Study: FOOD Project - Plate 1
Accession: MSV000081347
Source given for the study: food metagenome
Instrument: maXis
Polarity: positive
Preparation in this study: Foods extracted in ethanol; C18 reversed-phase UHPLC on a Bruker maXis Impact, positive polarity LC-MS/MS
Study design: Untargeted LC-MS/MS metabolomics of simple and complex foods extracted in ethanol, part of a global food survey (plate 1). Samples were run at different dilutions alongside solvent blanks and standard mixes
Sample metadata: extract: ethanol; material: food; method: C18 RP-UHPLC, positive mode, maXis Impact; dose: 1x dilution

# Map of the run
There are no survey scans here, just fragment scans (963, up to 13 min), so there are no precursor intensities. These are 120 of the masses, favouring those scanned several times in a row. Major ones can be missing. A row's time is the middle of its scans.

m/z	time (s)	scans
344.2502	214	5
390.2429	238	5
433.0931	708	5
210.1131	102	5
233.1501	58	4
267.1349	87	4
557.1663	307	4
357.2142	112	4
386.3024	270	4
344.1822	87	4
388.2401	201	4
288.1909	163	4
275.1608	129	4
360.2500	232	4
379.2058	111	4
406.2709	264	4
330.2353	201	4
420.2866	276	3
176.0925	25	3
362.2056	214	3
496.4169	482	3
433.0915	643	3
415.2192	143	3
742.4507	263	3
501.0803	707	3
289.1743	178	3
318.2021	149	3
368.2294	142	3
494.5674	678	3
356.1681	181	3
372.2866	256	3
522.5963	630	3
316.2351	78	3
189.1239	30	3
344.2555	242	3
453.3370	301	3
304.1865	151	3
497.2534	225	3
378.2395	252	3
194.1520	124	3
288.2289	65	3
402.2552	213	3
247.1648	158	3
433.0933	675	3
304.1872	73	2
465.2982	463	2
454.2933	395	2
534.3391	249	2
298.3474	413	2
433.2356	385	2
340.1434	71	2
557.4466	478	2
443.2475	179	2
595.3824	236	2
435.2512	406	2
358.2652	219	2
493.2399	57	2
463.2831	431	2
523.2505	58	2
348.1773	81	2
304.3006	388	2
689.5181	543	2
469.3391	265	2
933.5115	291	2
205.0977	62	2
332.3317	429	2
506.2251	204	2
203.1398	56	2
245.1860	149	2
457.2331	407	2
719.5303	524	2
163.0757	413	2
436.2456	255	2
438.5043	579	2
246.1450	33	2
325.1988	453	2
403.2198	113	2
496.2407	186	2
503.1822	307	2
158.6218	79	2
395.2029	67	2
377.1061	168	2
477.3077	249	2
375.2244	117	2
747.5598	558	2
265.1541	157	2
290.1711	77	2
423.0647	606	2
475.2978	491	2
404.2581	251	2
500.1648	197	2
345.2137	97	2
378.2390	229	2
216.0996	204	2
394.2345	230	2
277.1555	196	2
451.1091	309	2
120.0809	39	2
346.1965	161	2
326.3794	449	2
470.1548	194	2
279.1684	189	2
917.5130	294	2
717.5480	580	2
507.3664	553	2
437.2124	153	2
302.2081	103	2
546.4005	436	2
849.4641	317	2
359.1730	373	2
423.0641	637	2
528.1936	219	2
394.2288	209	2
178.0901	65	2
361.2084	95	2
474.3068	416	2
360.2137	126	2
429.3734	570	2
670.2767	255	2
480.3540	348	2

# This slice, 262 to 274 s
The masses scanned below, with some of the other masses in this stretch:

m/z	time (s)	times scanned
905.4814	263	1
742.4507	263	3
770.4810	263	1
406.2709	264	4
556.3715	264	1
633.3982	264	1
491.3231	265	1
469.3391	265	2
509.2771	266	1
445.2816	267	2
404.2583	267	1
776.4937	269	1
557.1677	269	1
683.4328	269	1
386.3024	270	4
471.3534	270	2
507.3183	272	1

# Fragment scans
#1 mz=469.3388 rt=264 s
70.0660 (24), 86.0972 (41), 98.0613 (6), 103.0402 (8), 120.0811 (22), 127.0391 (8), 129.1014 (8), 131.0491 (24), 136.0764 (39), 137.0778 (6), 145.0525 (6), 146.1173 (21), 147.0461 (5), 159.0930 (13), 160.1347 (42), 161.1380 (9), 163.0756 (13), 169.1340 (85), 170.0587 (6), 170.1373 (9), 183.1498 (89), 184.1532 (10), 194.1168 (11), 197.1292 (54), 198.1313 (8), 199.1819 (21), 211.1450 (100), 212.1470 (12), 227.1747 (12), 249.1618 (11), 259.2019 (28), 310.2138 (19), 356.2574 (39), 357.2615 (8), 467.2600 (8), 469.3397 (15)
Likely formula C24H44N4O5 ([M+H]+, ion C24H45N4O5+). (p = 0.98). Class: Polypeptides.
Peak assignments: 70.0660: C4H8N+ | 86.0972: C5H12N+ | 127.0391: C6H7O3+ | 131.0491: C9H7O+ | 136.0764: C8H10NO+ | 146.1173: C7H16NO2+ | 159.0930: C10H11N2+ | 163.0756: C10H11O2+ | 169.1340: C9H17N2O+ | 183.1498: C10H19N2O+ | 194.1168: C9H14N4O+• | 197.1292: C10H17N2O2+ | 199.1819: C11H23N2O+ | 211.1450: C11H19N2O2+ | 259.2019: C13H27N2O3+ | 310.2138: C16H28N3O3+ loss of C8H17NO2 | 469.3397: precursor

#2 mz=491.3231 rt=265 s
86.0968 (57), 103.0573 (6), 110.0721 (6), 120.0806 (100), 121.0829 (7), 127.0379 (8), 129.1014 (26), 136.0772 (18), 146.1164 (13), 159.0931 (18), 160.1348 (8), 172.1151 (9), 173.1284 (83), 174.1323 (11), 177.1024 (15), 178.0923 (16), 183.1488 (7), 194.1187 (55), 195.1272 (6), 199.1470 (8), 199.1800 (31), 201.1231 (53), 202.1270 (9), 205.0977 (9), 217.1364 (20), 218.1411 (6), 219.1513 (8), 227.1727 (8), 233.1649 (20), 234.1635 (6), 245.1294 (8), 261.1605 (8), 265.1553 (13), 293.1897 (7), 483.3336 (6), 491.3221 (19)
Likely formula C24H44N4O5 ([M+Na]+, ion C24H44N4NaO5+). This ion alone may not settle the call. (p = 0.88).
Peak assignments: 86.0968: C5H12N+ | 110.0721: C5H8N3+ | 173.1284: C8H17N2O2+ | 177.1024: C10H13N2O+ | 183.1488: C10H19N2O+ | 194.1187: C11H16NO2+ | 199.1800: C11H23N2O+ | 201.1231: C9H17N2O3+ | 205.0977: C11H13N2O2+ | 227.1727: C10H24N2NaO2+ | 233.1649: C14H21N2O+ | 245.1294: C14H17N2O2+ | 261.1605: C15H21N2O2+ | 265.1553: C14H21N2O3+ | 293.1897: C21H25O+ | 491.3221: precursor

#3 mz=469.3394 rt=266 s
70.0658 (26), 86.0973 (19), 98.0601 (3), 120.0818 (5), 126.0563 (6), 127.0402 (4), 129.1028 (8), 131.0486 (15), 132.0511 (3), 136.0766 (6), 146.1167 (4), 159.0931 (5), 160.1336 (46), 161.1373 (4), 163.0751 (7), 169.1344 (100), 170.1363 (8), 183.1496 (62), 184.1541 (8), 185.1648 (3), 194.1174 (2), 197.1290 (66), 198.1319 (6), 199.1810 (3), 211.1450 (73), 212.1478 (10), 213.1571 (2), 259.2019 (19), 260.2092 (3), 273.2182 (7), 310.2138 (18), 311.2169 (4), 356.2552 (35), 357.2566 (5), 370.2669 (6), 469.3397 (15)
Likely formula C24H44N4O5 ([M+H]+, ion C24H45N4O5+). (p = 0.98). Class: Polypeptides.
Peak assignments: 70.0658: C4H8N+ | 86.0973: C5H12N+ | 131.0486: C9H7O+ | 136.0766: C8H10NO+ | 160.1336: C8H18NO2+ | 163.0751: C10H11O2+ | 169.1344: C9H17N2O+ | 183.1496: C10H19N2O+ | 197.1290: C10H17N2O2+ | 211.1450: C11H19N2O2+ | 259.2019: C13H27N2O3+ | 273.2182: C14H29N2O3+ loss of C10H16N2O2 | 310.2138: C16H28N3O3+ loss of C8H17NO2 | 356.2552: C18H34N3O4+ loss of C6H11NO | 469.3397: precursor

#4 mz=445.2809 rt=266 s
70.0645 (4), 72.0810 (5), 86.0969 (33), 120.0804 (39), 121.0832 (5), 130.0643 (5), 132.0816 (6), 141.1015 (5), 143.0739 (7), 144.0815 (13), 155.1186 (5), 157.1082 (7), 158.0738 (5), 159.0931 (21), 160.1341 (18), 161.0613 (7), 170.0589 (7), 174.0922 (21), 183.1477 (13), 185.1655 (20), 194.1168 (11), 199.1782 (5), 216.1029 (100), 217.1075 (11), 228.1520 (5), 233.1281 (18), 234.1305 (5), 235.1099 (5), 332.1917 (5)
Likely formula C24H36N4O4 ([M+H]+, ion C24H37N4O4+). (p = 0.85). Class: Carboxylic acids and derivatives.
Peak assignments: 70.0645: C4H8N+ | 72.0810: C4H10N+ | 86.0969: C5H12N+ | 132.0816: C9H10N+ | 144.0815: C10H10N+ | 155.1186: C8H15N2O+ | 157.1082: C6H13N4O+ | 160.1341: C8H18NO2+ | 174.0922: C11H12NO+ | 185.1655: C10H21N2O+ | 194.1168: C9H14N4O+• | 216.1029: C13H14NO2+ | 233.1281: C13H17N2O2+

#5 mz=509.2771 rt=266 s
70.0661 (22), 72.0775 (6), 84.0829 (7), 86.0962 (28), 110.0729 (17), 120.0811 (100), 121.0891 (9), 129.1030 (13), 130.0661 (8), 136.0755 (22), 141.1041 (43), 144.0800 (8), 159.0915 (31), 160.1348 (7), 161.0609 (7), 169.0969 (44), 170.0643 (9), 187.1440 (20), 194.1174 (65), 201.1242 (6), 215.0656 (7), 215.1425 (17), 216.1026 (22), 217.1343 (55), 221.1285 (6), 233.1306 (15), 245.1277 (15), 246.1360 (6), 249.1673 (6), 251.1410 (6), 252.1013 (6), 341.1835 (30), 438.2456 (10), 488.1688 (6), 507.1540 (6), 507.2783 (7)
Fragments with one fitting formula: 159.0915 C10H11N2+, 130.0661 C9H8N+, 86.0962 C5H12N+. Often a marker: 159.0915 (tryptophan immonium), 86.0962 (leucine or isoleucine immonium); isomers are possible.

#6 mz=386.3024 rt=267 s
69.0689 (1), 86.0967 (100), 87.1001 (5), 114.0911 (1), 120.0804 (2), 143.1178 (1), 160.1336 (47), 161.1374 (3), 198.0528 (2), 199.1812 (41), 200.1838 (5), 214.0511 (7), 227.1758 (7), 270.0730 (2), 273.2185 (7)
Likely formula C20H39N3O4 ([M+H]+, ion C20H40N3O4+). (p = 0.98). Class: Polypeptides.
Peak assignments: 86.0967: C5H12N+ | 160.1336: C8H18NO2+ | 199.1812: C11H23N2O+ loss of C9H17NO3 | 227.1758: C12H23N2O2+ loss of C8H17NO2 | 273.2185: C14H29N2O3+ loss of C6H11NO

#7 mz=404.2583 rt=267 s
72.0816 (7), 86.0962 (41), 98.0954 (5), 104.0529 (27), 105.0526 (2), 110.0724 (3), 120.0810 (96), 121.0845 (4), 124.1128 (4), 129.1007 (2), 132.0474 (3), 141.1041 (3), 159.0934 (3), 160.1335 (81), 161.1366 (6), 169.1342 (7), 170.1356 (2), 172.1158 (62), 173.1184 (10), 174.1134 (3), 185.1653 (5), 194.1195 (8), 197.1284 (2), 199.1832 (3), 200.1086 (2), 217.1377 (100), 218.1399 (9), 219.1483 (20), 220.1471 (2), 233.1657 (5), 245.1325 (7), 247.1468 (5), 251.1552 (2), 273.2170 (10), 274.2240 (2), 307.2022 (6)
Likely formula C19H37N3O4S ([M+H]+, ion C19H38N3O4S+). (p = 0.83).
Peak assignments: 72.0816: C4H10N+ | 86.0962: C5H12N+ | 104.0529: C4H10NS+ | 124.1128: C8H14N+ | 160.1335: C8H18NO2+ | 169.1342: C9H17N2O+ | 172.1158: C9H18NS+ | 185.1653: C10H21N2O+ | 217.1377: C10H21N2OS+ loss of C9H17NO3 | 245.1325: C11H21N2O2S+ loss of C8H17NO2 | 273.2170: C14H29N2O3+ loss of C5H9NOS | 307.2022: C17H27N2O3+
Chance of each structure for C19H37N3O4S [M+H]+: 0.08 CCOC(=O)C(NC(=O)C(CC(C)C)NC(=O)C(N)CCSC)C(C)CC (in silico) | 0.08 CCOC(=O)C(CC(C)C)NC(=O)C(CC(C)C)NC(=O)C(N)CCSC (in silico) | 0.84 other

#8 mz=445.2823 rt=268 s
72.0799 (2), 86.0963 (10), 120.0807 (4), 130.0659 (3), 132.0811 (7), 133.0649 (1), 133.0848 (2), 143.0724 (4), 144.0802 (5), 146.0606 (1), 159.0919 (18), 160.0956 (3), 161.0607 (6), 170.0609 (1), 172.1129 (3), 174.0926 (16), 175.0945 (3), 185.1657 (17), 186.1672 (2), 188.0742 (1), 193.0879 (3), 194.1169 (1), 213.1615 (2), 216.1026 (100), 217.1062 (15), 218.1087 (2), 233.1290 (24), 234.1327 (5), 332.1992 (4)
Likely formula C24H36N4O4 ([M+H]+, ion C24H37N4O4+). (p = 0.87). Class: Carboxylic acids and derivatives.
Peak assignments: 86.0963: C5H12N+ | 132.0811: C9H10N+ | 144.0802: C10H10N+ | 159.0919: C10H11N2+ | 161.0607: C10H9O2+ | 174.0926: C11H12NO+ | 185.1657: C10H21N2O+ | 216.1026: C13H14NO2+ | 233.1290: C13H17N2O2+

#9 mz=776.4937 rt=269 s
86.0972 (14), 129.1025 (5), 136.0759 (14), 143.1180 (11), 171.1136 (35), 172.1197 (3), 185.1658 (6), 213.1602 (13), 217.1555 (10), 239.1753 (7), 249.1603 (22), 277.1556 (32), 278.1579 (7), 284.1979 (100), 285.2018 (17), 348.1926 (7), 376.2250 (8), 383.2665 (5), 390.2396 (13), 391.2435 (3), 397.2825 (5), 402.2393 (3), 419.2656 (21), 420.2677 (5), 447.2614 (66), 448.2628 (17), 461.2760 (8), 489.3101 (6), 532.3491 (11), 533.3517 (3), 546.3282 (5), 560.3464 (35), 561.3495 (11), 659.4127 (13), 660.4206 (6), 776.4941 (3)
Fragments with one fitting formula: 136.0759 C8H10NO+, 86.0972 C5H12N+.

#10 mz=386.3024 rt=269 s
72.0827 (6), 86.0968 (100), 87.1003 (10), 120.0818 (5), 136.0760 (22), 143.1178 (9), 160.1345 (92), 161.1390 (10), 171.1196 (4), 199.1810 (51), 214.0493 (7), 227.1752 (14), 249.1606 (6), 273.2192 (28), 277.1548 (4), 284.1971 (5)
Likely formula C20H39N3O4 ([M+H]+, ion C20H40N3O4+). (p = 0.95). Class: Polypeptides.
Peak assignments: 86.0968: C5H12N+ | 136.0760: C8H10NO+ | 143.1178: C7H15N2O+ | 160.1345: C8H18NO2+ | 199.1810: C11H23N2O+ loss of C9H17NO3 | 227.1752: C12H23N2O2+ loss of C8H17NO2 | 284.1971: C14H26N3O3+ loss of C6H14O

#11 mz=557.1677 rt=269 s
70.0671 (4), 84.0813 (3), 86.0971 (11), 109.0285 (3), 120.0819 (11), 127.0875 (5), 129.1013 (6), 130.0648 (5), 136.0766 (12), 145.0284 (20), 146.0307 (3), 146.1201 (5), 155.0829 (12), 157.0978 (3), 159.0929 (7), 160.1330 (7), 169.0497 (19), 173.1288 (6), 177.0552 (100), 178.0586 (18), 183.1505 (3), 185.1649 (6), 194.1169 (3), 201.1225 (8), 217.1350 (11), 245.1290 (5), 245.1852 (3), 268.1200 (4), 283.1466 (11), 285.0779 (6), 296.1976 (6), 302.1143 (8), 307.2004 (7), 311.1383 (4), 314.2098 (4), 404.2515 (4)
Fragments with one fitting formula: 173.1288 C8H17N2O2+, 136.0766 C8H10NO+, 130.0648 C9H8N+, 86.0971 C5H12N+.

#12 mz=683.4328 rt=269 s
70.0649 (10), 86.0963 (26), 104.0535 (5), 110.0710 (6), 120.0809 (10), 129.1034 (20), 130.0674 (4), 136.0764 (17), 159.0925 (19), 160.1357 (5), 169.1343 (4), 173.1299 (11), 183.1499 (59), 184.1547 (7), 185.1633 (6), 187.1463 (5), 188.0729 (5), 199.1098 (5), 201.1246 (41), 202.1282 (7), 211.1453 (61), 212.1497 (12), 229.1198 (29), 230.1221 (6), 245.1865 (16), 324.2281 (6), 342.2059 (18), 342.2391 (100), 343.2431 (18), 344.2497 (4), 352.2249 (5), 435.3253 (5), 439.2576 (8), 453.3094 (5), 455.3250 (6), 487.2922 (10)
Fragments with one fitting formula: 159.0925 C10H11N2+, 136.0764 C8H10NO+, 110.0710 C5H8N3+, 86.0963 C5H12N+, 70.0649 C4H8N+. Often a marker: 159.0925 (tryptophan immonium), 136.0764 (tyrosine immonium), 86.0963 (leucine or isoleucine immonium); isomers are possible.

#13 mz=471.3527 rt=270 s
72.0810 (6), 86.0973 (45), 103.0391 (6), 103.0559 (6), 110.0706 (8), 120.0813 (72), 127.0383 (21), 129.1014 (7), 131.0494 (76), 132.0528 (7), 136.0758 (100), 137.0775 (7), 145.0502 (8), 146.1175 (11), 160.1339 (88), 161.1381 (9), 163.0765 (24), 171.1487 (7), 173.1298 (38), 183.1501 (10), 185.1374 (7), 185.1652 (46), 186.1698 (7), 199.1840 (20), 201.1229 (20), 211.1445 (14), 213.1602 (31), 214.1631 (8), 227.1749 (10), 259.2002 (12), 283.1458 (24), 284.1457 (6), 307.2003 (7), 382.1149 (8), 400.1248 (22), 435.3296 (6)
Fragments with one fitting formula: 160.1339 C8H18NO2+, 103.0391 C4H7O3+, 86.0973 C5H12N+, 72.0810 C4H10N+. Often a marker: 86.0973 (leucine or isoleucine immonium); isomers are possible.

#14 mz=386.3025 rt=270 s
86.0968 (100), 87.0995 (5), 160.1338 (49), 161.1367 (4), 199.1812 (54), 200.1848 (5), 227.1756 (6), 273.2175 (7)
Likely formula C20H39N3O4 ([M+H]+, ion C20H40N3O4+). (p = 0.98). Class: Polypeptides.
Peak assignments: 86.0968: C5H12N+ | 160.1338: C8H18NO2+ | 199.1812: C11H23N2O+ loss of C9H17NO3 | 227.1756: C12H23N2O2+ loss of C8H17NO2 | 273.2175: C14H29N2O3+ loss of C6H11NO

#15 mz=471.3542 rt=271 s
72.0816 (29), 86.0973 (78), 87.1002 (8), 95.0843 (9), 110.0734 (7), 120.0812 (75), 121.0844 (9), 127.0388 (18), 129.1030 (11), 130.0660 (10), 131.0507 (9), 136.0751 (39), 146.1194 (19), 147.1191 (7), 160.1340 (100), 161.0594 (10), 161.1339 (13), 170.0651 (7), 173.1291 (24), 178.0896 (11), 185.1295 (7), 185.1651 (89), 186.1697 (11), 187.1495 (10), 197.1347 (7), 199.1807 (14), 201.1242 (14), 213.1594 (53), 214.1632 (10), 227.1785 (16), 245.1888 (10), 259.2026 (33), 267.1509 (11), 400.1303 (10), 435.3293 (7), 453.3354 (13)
Fragments with one fitting formula: 173.1291 C8H17N2O2+, 160.1340 C8H18NO2+, 130.0660 C9H8N+, 86.0973 C5H12N+, 72.0816 C4H10N+. Often a marker: 86.0973 (leucine or isoleucine immonium); isomers are possible. Candidate ion formulas, none certain: C24H47N4O5+ 0.13.

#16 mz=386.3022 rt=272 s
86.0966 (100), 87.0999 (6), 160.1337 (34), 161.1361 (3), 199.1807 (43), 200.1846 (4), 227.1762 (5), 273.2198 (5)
Likely formula C20H39N3O4 ([M+H]+, ion C20H40N3O4+). (p = 0.98). Class: Polypeptides.
Peak assignments: 86.0966: C5H12N+ | 160.1337: C8H18NO2+ | 199.1807: C11H23N2O+ loss of C9H17NO3 | 227.1762: C12H23N2O2+ loss of C8H17NO2

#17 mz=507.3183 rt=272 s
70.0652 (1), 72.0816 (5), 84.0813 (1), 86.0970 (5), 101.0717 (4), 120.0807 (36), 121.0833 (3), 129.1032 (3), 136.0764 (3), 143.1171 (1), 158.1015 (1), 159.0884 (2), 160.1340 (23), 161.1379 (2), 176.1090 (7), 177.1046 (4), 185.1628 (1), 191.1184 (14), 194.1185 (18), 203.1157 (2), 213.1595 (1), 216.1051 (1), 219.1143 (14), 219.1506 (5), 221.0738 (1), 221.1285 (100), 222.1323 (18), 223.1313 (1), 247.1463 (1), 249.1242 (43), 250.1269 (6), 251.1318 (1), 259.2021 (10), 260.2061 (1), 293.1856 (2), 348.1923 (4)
Fragments with one fitting formula: 160.1340 C8H18NO2+, 86.0970 C5H12N+. Candidate ion formulas, none certain: C26H43N4O6+ 0.11.

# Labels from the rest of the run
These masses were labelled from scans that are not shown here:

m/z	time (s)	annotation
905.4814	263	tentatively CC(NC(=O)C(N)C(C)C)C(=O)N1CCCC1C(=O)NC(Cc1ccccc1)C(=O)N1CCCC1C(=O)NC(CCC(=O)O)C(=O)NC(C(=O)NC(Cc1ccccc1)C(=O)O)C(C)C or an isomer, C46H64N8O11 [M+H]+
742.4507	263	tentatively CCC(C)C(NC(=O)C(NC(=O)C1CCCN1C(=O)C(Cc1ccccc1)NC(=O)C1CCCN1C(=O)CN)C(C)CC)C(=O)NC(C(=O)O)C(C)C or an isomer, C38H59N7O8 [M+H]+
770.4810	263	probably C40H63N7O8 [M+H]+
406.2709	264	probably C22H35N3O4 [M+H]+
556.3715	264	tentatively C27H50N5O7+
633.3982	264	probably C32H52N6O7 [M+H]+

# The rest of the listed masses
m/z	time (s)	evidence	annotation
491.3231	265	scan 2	probably C24H44N4O5 [M+Na]+
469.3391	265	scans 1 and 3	probably C24H44N4O5 [M+H]+
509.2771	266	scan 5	unlabelled
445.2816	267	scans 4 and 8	probably C24H36N4O4 [M+H]+
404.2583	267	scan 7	probably C19H37N3O4S [M+H]+
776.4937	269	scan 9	unlabelled
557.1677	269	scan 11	unlabelled
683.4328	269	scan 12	unlabelled
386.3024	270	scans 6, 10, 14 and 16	probably C20H39N3O4 [M+H]+
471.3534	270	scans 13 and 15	unlabelled
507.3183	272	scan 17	unlabelled